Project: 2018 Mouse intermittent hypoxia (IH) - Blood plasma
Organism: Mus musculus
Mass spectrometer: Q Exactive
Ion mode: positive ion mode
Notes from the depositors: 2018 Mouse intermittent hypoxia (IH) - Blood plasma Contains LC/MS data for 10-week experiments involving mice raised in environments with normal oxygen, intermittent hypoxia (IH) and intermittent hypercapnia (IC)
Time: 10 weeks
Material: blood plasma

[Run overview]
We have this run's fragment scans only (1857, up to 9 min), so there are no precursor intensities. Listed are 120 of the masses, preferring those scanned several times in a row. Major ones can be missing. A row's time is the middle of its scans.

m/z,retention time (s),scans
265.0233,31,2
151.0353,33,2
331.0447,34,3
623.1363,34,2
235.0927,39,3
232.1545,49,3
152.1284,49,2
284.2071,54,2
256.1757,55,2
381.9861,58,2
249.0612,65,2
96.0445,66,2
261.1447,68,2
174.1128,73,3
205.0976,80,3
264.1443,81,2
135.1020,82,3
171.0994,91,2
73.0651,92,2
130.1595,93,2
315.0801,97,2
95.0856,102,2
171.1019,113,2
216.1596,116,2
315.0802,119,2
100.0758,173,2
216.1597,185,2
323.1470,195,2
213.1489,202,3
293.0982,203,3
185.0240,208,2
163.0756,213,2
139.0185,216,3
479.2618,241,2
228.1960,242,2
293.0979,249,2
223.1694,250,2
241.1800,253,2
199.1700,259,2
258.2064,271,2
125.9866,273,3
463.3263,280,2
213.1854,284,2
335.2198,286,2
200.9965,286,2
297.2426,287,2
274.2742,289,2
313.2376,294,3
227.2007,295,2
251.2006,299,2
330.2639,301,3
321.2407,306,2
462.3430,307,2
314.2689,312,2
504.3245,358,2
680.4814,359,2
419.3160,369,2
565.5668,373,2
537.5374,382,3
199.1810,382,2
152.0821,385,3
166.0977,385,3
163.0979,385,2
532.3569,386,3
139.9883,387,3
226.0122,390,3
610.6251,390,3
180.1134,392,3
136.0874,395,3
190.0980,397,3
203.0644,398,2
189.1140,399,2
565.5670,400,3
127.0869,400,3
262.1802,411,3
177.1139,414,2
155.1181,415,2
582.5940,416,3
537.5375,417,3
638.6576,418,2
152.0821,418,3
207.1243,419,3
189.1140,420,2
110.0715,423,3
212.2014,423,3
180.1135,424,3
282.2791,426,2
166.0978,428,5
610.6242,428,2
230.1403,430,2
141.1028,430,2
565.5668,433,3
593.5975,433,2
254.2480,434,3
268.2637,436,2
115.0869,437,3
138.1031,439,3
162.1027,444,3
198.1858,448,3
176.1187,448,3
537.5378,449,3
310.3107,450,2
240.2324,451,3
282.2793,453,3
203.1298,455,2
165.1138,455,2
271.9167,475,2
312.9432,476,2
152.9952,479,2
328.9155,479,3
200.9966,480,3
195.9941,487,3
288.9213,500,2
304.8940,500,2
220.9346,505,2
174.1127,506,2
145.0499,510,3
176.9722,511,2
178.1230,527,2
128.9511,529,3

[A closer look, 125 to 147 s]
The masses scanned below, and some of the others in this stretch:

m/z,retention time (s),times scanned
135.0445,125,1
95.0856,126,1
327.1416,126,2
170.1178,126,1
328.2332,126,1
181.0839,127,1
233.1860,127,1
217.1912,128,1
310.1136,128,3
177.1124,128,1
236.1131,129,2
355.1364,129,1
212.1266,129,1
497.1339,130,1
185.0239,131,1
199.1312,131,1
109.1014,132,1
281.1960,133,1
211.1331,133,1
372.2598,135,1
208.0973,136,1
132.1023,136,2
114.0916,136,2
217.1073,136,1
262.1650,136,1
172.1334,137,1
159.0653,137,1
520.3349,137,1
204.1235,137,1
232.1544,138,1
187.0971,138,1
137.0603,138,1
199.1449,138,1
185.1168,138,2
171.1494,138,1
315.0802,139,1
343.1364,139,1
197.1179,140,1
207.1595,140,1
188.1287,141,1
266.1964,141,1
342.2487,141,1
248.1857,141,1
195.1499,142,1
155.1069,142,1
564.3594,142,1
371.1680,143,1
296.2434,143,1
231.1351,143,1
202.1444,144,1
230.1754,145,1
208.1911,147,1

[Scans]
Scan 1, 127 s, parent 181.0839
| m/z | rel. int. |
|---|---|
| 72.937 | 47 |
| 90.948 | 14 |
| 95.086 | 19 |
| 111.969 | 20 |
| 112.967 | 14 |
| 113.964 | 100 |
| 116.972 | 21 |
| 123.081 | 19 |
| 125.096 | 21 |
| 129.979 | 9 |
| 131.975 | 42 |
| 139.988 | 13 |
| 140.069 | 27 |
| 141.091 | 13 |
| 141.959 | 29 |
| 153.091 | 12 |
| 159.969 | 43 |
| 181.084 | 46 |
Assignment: Likely inorganic or metal-containing ion. This scan alone may not settle the call.

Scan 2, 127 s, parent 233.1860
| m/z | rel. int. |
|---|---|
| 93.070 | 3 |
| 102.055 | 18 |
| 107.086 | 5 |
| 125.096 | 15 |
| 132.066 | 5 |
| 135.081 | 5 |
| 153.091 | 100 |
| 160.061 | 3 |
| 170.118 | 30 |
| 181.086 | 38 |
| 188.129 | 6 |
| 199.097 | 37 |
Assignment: Best ion formula, uncertain: C11H25N2O3+. This ion alone may not settle the call. Much of the strong signal is not assigned to this ion.

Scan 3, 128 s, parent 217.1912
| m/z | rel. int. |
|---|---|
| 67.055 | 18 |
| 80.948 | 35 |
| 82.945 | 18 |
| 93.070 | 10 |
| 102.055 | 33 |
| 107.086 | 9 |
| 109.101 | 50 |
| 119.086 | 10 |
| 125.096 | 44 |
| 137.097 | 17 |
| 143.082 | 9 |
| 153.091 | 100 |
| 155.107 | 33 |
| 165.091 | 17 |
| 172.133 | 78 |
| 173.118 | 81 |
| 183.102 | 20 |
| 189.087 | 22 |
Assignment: Mass differences fit C2H7N to 172.133. Small ions: 172.133 C9H18NO2+, 109.101 C8H13+, 102.055 C4H8NO2+, 67.055 C5H7+.

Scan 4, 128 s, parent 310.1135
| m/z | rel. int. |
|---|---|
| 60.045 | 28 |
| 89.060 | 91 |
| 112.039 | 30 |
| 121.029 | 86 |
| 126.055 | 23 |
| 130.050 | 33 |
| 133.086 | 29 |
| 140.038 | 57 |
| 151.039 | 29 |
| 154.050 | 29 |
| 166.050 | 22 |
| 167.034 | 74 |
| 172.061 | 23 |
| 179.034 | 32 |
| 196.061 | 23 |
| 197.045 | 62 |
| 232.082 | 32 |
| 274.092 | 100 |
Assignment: Likely N-acetylneuraminate, CC(=O)NC1C(O)CC(O)(C(=O)O)OC1C(O)C(O)CO or a close isomer (C11H19NO9, [M+H]+). Likely class: Organooxygen compounds.
Possible structures for C11H19NO9 [M+H]+ (probability): N-acetylneuraminate, CC(=O)NC1C(O)CC(O)(C(=O)O)OC1C(O)C(O)CO, p=0.35; Aceneuramic acid, CC(=O)NC(C(O)CC(=O)C(=O)O)C(O)C(O)C(O)CO, p=0.06; CC(=O)NC1C(O)CC(O)(C(=O)O)OC(CO)C(O)C1O, p=0.05; not listed, p=0.54
Peak assignments: 60.045 = C2H6NO+; 89.060 = C4H9O2+; 112.039 = C5H6NO2+; 121.029 = C7H5O2+; 126.055 = C6H8NO2+; 130.050 = C5H8NO3+; 133.086 = C6H13O3+; 151.039 = C8H7O3+; 154.050 = C7H8NO3+; 166.050 = C8H8NO3+; 167.034 = C8H7O4+; 172.061 = C7H10NO4+; 179.034 = C9H7O4+; 196.061 = C9H10NO4+; 197.045 = C9H9O5+; 232.082 = C9H14NO6+; 274.092 = C11H16NO7+

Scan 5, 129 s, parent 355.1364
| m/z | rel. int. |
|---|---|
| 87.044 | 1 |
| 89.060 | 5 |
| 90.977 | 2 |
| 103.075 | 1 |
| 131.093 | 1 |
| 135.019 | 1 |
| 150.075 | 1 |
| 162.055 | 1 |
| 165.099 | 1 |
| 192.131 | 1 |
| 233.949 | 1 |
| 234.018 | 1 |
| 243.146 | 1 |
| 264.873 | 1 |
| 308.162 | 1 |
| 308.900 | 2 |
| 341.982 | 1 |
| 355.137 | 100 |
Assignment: Small ions: 103.075 C5H11O2+, 89.060 C4H9O2+, 87.044 C4H7O2+. Often a marker: 89.060 (polyethylene glycol unit); isomers are possible.

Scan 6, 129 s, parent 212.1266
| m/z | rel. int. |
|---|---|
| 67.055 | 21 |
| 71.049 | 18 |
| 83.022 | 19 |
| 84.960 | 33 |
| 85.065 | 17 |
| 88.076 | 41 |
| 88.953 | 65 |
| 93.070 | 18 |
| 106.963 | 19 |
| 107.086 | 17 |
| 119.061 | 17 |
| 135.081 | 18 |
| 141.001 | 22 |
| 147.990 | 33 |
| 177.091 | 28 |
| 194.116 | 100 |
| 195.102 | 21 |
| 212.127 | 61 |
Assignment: Mass differences fit H2O to 194.116. Small ions: 135.081 C9H11O+, 107.086 C8H11+, 93.070 C7H9+, 88.076 C4H10NO+, 85.065 C5H9O+, 71.049 C4H7O+, 67.055 C5H7+.

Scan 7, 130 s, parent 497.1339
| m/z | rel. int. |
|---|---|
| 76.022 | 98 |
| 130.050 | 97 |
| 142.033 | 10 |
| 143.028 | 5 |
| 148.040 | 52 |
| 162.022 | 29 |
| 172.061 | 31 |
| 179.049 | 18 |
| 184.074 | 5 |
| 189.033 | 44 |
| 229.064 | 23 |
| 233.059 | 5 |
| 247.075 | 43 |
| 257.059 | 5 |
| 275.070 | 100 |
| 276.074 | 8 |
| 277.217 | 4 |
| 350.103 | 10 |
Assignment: Likely formula C20H24N4O9S ([M+H]+, ion C20H25N4O9S+).
Possible structures for C20H24N4O9S [M+H]+ (probability): CC(=O)NC(CCC(=O)NC(CSC(=O)c1ccccc1NC=O)C(=O)NCC(=O)O)C(=O)O (in silico), p=0.10; not listed, p=0.90
Peak assignments: 76.022 = C2H6NS+; 130.050 = C5H8NO3+; 142.033 = C6H8NOS+; 143.028 = C5H7N2OS+; 148.040 = C8H6NO2+; 162.022 = C5H8NO3S+; 172.061 = C7H10NO4+; 229.064 = C9H13N2O3S+; 275.070 = C10H15N2O5S+; 350.103 = C12H20N3O7S+

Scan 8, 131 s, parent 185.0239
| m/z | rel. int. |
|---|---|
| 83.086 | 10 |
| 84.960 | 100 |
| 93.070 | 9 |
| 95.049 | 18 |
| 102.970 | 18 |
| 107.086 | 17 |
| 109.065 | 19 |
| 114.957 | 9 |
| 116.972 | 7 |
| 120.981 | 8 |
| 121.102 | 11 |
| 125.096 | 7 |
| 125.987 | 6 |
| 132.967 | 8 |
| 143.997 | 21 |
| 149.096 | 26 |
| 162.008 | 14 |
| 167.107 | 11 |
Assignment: Likely inorganic or metal-containing ion. This scan alone may not settle the call.

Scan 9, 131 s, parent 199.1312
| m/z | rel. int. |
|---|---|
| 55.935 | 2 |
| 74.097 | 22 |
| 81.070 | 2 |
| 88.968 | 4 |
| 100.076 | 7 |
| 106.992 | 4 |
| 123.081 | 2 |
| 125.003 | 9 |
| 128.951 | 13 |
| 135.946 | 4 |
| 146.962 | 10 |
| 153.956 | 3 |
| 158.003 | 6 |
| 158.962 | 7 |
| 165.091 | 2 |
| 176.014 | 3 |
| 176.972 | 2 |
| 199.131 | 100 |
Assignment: Small ions: 123.081 C8H11O+, 81.070 C6H9+, 74.097 C4H12N+.

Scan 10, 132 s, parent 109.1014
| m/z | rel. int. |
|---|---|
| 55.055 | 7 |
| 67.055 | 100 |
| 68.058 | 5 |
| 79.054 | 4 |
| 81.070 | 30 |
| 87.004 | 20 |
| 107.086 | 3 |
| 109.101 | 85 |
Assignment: Composition C8H13+; not identified further.
Peak assignments: 55.055 = C4H7+; 67.055 = C5H7+; 81.070 = C6H9+; 109.101 = C8H13+ precursor

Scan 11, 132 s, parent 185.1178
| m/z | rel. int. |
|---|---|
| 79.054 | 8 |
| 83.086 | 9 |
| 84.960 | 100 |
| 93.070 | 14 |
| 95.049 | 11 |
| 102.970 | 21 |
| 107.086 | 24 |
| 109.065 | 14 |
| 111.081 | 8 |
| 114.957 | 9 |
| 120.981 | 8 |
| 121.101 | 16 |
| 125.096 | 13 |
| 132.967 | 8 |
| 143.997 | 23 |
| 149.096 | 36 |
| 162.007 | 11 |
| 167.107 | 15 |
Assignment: Likely formula C10H16O3 ([M+H]+, ion C10H17O3+). Much of the strong signal is not assigned to this ion.

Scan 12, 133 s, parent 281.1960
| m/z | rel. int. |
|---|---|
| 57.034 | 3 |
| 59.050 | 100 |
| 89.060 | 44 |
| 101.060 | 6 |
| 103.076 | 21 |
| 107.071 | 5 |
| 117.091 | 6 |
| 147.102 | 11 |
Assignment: Likely formula C13H28O6 ([M+H]+, ion C13H29O6+).
Peak assignments: 59.050 = C3H7O+; 89.060 = C4H9O2+; 101.060 = C5H9O2+; 103.076 = C5H11O2+; 107.071 = C4H11O3+; 117.091 = C6H13O2+; 147.102 = C7H15O3+

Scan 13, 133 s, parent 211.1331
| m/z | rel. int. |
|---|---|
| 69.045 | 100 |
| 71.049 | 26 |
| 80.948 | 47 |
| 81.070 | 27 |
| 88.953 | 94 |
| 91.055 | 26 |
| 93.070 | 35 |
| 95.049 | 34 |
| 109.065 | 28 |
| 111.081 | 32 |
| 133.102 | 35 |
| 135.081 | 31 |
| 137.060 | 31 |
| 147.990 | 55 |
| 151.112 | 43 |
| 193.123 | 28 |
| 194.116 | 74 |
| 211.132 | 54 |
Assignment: Composition C12H19O3+; not identified further.
Peak assignments: 81.070 = C6H9+; 91.055 = C7H7+; 93.070 = C7H9+; 95.049 = C6H7O+; 109.065 = C7H9O+; 111.081 = C7H11O+; 133.102 = C10H13+; 135.081 = C9H11O+; 137.060 = C8H9O2+; 151.112 = C10H15O+; 193.123 = C12H17O2+; 211.132 = C12H19O3+ precursor

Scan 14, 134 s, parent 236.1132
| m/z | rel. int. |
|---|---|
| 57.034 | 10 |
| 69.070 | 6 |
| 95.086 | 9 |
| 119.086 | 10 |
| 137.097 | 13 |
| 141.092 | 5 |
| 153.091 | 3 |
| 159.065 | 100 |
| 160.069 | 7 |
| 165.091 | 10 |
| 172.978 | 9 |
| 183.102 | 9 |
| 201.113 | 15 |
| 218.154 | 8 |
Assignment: [M+NH4]+ of C9H14O6; best candidate, uncertain: triacetin, CC(=O)OCC(COC(C)=O)OC(C)=O.
Possible structures for C9H14O6 [M+NH4]+ (probability): triacetin, CC(=O)OCC(COC(C)=O)OC(C)=O, p=0.58; not listed, p=0.42
Peak assignments: 57.034 = C3H5O+; 69.070 = C5H9+; 95.086 = C7H11+; 141.092 = C8H13O2+; 159.065 = C7H11O4+

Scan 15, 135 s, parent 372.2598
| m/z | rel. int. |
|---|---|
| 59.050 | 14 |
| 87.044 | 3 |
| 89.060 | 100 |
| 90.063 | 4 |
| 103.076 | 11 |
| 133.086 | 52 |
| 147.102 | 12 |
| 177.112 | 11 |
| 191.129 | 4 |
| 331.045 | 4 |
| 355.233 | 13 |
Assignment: Likely formula C16H34O8 ([M+NH4]+, ion C16H38NO8+).
Possible structures for C16H34O8 [M+NH4]+ (probability): COCCOCCOCCOCCOCCOCCOCCOC, p=0.08; CC(O)COC(C)COCCOCCOCCOCCOCCO (in silico), p=0.06; OCCCOCCOCCOCCOCCOCCOCCCO, p=0.04; not listed, p=0.82
Peak assignments: 59.050 = C3H7O+; 89.060 = C4H9O2+; 103.076 = C5H11O2+; 133.086 = C6H13O3+; 147.102 = C7H15O3+; 177.112 = C8H17O4+; 355.233 = C16H35O8+

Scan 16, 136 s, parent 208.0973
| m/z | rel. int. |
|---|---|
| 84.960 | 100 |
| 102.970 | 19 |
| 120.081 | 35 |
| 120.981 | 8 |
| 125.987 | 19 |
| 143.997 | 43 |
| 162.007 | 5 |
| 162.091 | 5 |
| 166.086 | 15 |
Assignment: Best structure, with high confidence: N-acetylphenylalanine, CC(=O)NC(Cc1ccccc1)C(=O)O (C11H13NO3, [M+H]+). Much of the strong signal is not assigned to this ion.

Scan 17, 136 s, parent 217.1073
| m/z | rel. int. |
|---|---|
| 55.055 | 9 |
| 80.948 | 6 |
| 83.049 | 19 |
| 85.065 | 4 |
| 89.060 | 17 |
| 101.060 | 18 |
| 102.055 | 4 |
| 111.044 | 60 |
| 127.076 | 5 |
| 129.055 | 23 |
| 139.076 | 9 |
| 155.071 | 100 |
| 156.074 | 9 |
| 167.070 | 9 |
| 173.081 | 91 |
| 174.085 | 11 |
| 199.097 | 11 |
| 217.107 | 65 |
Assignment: Composition C10H17O5+; not identified further.
Peak assignments: 55.055 = C4H7+; 83.049 = C5H7O+; 85.065 = C5H9O+; 89.060 = C4H9O2+; 101.060 = C5H9O2+; 111.044 = C6H7O2+; 127.076 = C7H11O2+; 129.055 = C6H9O3+; 139.076 = C8H11O2+; 155.071 = C8H11O3+; 167.070 = C9H11O3+; 173.081 = C8H13O4+; 199.097 = C10H15O4+; 217.107 = C10H17O5+ precursor

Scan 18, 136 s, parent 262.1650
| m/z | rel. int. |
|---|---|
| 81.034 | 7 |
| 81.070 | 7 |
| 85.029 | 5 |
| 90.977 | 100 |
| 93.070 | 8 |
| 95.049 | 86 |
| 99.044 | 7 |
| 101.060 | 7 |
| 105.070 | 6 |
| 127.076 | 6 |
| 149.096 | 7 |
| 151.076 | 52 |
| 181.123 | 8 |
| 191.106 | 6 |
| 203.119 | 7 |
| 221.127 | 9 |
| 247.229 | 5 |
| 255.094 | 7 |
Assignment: Best ion formula, uncertain: C12H24NO5+. This spectrum alone may not be enough to confirm it.
Peak assignments: 81.034 = C5H5O+; 81.070 = C6H9+; 85.029 = C4H5O2+; 93.070 = C7H9+; 95.049 = C6H7O+; 99.044 = C5H7O2+; 101.060 = C5H9O2+; 105.070 = C8H9+; 127.076 = C7H11O2+; 149.096 = C10H13O+; 151.076 = C9H11O2+; 181.123 = C11H17O2+; 191.106 = C12H15O2+

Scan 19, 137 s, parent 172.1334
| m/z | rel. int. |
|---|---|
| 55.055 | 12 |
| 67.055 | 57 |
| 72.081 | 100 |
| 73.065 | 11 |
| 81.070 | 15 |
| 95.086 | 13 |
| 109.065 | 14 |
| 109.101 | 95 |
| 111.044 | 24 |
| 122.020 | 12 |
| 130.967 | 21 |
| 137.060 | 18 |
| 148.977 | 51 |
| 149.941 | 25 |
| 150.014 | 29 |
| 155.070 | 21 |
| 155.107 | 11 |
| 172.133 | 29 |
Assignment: Composition C9H18NO2+; not identified further.
Possible structures for C9H17NO2 [M+H]+ (probability): gabapentin, NCC1(CC(=O)O)CCCCC1, p=0.13; not listed, p=0.87
Peak assignments: 55.055 = C4H7+; 67.055 = C5H7+; 72.081 = C4H10N+; 73.065 = C4H9O+; 81.070 = C6H9+; 95.086 = C7H11+; 109.065 = C7H9O+; 109.101 = C8H13+; 155.107 = C9H15O2+; 172.133 = C9H18NO2+ precursor

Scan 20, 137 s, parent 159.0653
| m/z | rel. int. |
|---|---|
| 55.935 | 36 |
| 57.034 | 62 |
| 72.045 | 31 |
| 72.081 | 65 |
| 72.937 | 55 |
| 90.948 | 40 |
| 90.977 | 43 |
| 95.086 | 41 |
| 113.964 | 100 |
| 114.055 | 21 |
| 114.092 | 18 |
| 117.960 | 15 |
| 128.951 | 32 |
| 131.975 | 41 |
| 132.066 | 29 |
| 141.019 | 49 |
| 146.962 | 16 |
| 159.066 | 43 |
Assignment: Best ion formula, uncertain: C7H11O4+. This scan alone may not settle the call. Much of the strong signal is not assigned to this ion.

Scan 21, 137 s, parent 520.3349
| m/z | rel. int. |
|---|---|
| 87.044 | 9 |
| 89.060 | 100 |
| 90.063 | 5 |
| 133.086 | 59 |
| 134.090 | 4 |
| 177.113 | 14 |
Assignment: [M+NH4]+ of undecaethylene glycol (C22H46O12); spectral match. OCCOCCOCCOCCOCCOCCOCCOCCOCCOCCOCCO.
Peak assignments: 87.044 = C4H7O2+; 89.060 = C4H9O2+ (piece *CCOCCO); 133.086 = C6H13O3+ (piece *CCOCCOCCO); 177.113 = C8H17O4+ (piece *CCOCCOCCOCCO)

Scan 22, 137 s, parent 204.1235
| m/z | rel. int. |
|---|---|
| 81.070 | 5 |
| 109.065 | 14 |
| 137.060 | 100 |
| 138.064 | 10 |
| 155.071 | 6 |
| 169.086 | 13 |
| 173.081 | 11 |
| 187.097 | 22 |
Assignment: Composition C9H18NO4+; not identified further.
Peak assignments: 81.070 = C6H9+; 109.065 = C7H9O+; 137.060 = C8H9O2+; 155.071 = C8H11O3+; 169.086 = C9H13O3+; 173.081 = C8H13O4+; 187.097 = C9H15O4+

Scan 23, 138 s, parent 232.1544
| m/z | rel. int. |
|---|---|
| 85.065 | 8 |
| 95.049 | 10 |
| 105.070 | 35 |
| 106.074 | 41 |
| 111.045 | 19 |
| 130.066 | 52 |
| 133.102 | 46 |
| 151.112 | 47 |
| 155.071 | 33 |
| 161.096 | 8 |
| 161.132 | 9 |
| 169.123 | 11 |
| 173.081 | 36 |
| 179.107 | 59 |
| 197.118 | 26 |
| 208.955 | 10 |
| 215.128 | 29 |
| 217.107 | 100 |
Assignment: Composition C11H22NO4+; not identified further.
Peak assignments: 85.065 = C5H9O+; 95.049 = C6H7O+; 105.070 = C8H9+; 111.045 = C6H7O2+; 133.102 = C10H13+; 151.112 = C10H15O+; 155.071 = C8H11O3+; 161.096 = C11H13O+; 169.123 = C10H17O2+; 173.081 = C8H13O4+; 179.107 = C11H15O2+; 197.118 = C11H17O3+; 215.128 = C11H19O4+

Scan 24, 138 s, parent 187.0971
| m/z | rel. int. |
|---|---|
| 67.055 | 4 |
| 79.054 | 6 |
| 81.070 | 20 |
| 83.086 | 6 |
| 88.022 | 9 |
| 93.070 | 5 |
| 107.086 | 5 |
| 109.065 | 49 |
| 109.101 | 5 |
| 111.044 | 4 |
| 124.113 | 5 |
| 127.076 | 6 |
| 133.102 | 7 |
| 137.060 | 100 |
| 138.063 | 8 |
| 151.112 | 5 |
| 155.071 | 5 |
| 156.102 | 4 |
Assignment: Likely formula C9H14O4 ([M+H]+, ion C9H15O4+).
Peak assignments: 67.055 = C5H7+; 79.054 = C6H7+; 81.070 = C6H9+; 83.086 = C6H11+; 93.070 = C7H9+; 107.086 = C8H11+; 109.065 = C7H9O+; 109.101 = C8H13+; 127.076 = C7H11O2+; 137.060 = C8H9O2+; 155.071 = C8H11O3+

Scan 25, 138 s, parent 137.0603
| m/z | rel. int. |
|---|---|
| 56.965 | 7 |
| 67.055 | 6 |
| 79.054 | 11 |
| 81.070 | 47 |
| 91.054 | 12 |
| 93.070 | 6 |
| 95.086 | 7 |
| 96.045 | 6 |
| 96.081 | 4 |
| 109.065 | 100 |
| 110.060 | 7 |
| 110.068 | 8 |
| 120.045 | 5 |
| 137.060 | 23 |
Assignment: Composition C8H9O2+; not identified further.
Peak assignments: 67.055 = C5H7+; 79.054 = C6H7+; 81.070 = C6H9+; 91.054 = C7H7+; 93.070 = C7H9+; 109.065 = C7H9O+; 137.060 = C8H9O2+ precursor

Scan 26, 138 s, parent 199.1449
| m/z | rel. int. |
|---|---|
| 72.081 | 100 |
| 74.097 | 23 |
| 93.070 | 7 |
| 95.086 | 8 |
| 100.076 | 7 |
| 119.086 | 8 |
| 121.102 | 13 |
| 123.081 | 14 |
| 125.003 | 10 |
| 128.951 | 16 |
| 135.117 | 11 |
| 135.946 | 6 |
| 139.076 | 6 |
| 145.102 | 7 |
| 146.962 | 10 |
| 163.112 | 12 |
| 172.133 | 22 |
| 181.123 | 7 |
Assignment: Likely formula C10H18N2O2 ([M+H]+, ion C10H19N2O2+).
Peak assignments: 72.081 = C4H10N+; 74.097 = C4H12N+; 93.070 = C7H9+; 95.086 = C7H11+; 100.076 = C5H10NO+; 119.086 = C9H11+; 121.102 = C9H13+; 123.081 = C8H11O+; 139.076 = C8H11O2+; 172.133 = C9H18NO2+

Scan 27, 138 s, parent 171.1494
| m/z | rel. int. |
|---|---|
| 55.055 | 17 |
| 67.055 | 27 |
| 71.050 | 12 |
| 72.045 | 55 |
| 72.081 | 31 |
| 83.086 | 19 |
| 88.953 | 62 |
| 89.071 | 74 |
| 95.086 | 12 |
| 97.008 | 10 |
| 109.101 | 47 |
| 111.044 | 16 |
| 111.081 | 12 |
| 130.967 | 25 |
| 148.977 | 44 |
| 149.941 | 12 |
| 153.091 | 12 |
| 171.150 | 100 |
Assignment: Composition C9H19N2O+; not identified further.
Possible structures for C9H18N2O [M+H]+ (probability): 3-Cyclohexyl-1,1-dimethylurea, CN(C)C(=O)NC1CCCCC1, p=0.37; not listed, p=0.63
Peak assignments: 55.055 = C4H7+; 67.055 = C5H7+; 71.050 = C4H7O+; 72.045 = C3H6NO+; 72.081 = C4H10N+; 83.086 = C6H11+; 89.071 = C3H9N2O+; 95.086 = C7H11+; 109.101 = C8H13+; 111.081 = C7H11O+; 171.150 = C9H19N2O+ precursor

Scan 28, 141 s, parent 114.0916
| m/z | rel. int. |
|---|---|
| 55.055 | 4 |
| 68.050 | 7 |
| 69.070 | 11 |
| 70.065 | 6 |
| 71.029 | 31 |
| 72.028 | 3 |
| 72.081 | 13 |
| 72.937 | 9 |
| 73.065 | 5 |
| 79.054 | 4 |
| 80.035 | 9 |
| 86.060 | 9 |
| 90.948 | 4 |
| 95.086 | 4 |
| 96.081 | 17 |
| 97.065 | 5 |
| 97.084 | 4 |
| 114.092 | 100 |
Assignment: Likely formula C6H11NO ([M+H]+, ion C6H12NO+).
Peak assignments: 55.055 = C4H7+; 68.050 = C4H6N+; 69.070 = C5H9+; 70.065 = C4H8N+; 72.081 = C4H10N+; 73.065 = C4H9O+; 79.054 = C6H7+; 86.060 = C4H8NO+; 96.081 = C6H10N+; 97.065 = C6H9O+; 114.092 = C6H12NO+ precursor

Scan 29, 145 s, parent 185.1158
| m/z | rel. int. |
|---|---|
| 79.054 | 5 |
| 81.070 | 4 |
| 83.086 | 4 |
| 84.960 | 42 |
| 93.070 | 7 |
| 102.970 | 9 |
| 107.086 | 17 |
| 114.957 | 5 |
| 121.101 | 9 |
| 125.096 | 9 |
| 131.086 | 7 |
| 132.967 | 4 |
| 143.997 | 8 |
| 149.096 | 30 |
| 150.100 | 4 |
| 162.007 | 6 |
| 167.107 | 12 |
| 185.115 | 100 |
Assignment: Small ions: 125.096 C8H13O+, 121.101 C9H13+, 107.086 C8H11+, 93.070 C7H9+, 83.086 C6H11+, 81.070 C6H9+, 79.054 C6H7+.

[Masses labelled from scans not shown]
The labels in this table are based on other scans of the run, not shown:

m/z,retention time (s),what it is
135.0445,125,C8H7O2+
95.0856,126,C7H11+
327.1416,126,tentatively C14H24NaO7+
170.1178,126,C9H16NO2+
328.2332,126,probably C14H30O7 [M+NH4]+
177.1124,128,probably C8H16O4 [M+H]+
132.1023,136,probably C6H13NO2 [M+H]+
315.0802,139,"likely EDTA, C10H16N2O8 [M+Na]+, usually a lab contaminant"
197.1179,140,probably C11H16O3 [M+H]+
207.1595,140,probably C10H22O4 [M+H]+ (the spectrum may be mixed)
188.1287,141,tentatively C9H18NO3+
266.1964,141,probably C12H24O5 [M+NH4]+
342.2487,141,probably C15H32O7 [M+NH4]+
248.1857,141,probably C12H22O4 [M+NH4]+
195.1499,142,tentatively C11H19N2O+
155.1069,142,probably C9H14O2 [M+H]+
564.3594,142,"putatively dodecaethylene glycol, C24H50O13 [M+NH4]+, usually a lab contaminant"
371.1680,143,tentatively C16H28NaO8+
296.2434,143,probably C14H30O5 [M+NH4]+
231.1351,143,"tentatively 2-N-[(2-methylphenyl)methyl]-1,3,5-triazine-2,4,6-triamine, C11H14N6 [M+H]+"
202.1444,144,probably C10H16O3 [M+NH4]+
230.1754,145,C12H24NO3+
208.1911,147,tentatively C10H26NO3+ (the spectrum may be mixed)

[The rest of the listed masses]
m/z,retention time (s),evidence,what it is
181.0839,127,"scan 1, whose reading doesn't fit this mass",unassigned
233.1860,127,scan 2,tentatively C11H25N2O3+ (the spectrum may be mixed)
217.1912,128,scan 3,unassigned
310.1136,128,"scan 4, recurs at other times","likely N-acetylneuraminate or an isomer, C11H19NO9 [M+H]+ (perhaps background, or a peak's tail)"
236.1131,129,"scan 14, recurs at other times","tentatively triacetin, C9H14O6 [M+NH4]+ (perhaps background, or a peak's tail)"
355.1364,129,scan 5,unassigned
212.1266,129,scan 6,unassigned
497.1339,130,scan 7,probably C20H24N4O9S [M+H]+
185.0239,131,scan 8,probably an inorganic or metal-containing ion
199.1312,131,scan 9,unassigned
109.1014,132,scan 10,C8H13+
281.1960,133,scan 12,probably C13H28O6 [M+H]+
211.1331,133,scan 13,C12H19O3+
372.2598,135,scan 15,probably C16H34O8 [M+NH4]+
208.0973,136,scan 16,"likely N-acetylphenylalanine, C11H13NO3 [M+H]+ (the spectrum may be mixed)"
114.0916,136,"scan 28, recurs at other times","probably C6H11NO [M+H]+ (perhaps background, or a peak's tail)"
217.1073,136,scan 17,C10H17O5+
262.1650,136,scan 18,tentatively C12H24NO5+
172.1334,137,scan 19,C9H18NO2+
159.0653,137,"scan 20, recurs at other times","tentatively C7H11O4+ (the spectrum may be mixed) (perhaps background, or a peak's tail)"
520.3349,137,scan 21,"putatively undecaethylene glycol, C22H46O12 [M+NH4]+, usually a lab contaminant"
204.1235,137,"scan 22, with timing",probably [M+NH4]+ of the molecule that gives 187.0971 (C9H14O4)
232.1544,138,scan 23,C11H22NO4+
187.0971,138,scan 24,probably C9H14O4 [M+H]+
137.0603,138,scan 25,C8H9O2+
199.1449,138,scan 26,probably C10H18N2O2 [M+H]+
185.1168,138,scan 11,probably C10H16O3 [M+H]+ (the spectrum may be mixed)
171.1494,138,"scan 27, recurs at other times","C9H19N2O+ (perhaps background, or a peak's tail)"
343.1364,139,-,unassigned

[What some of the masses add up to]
- At 138 s, 2 masses probably come from one molecule, C9H14O4: 187.0971 [M+H]+ and 204.1235 [M+NH4]+.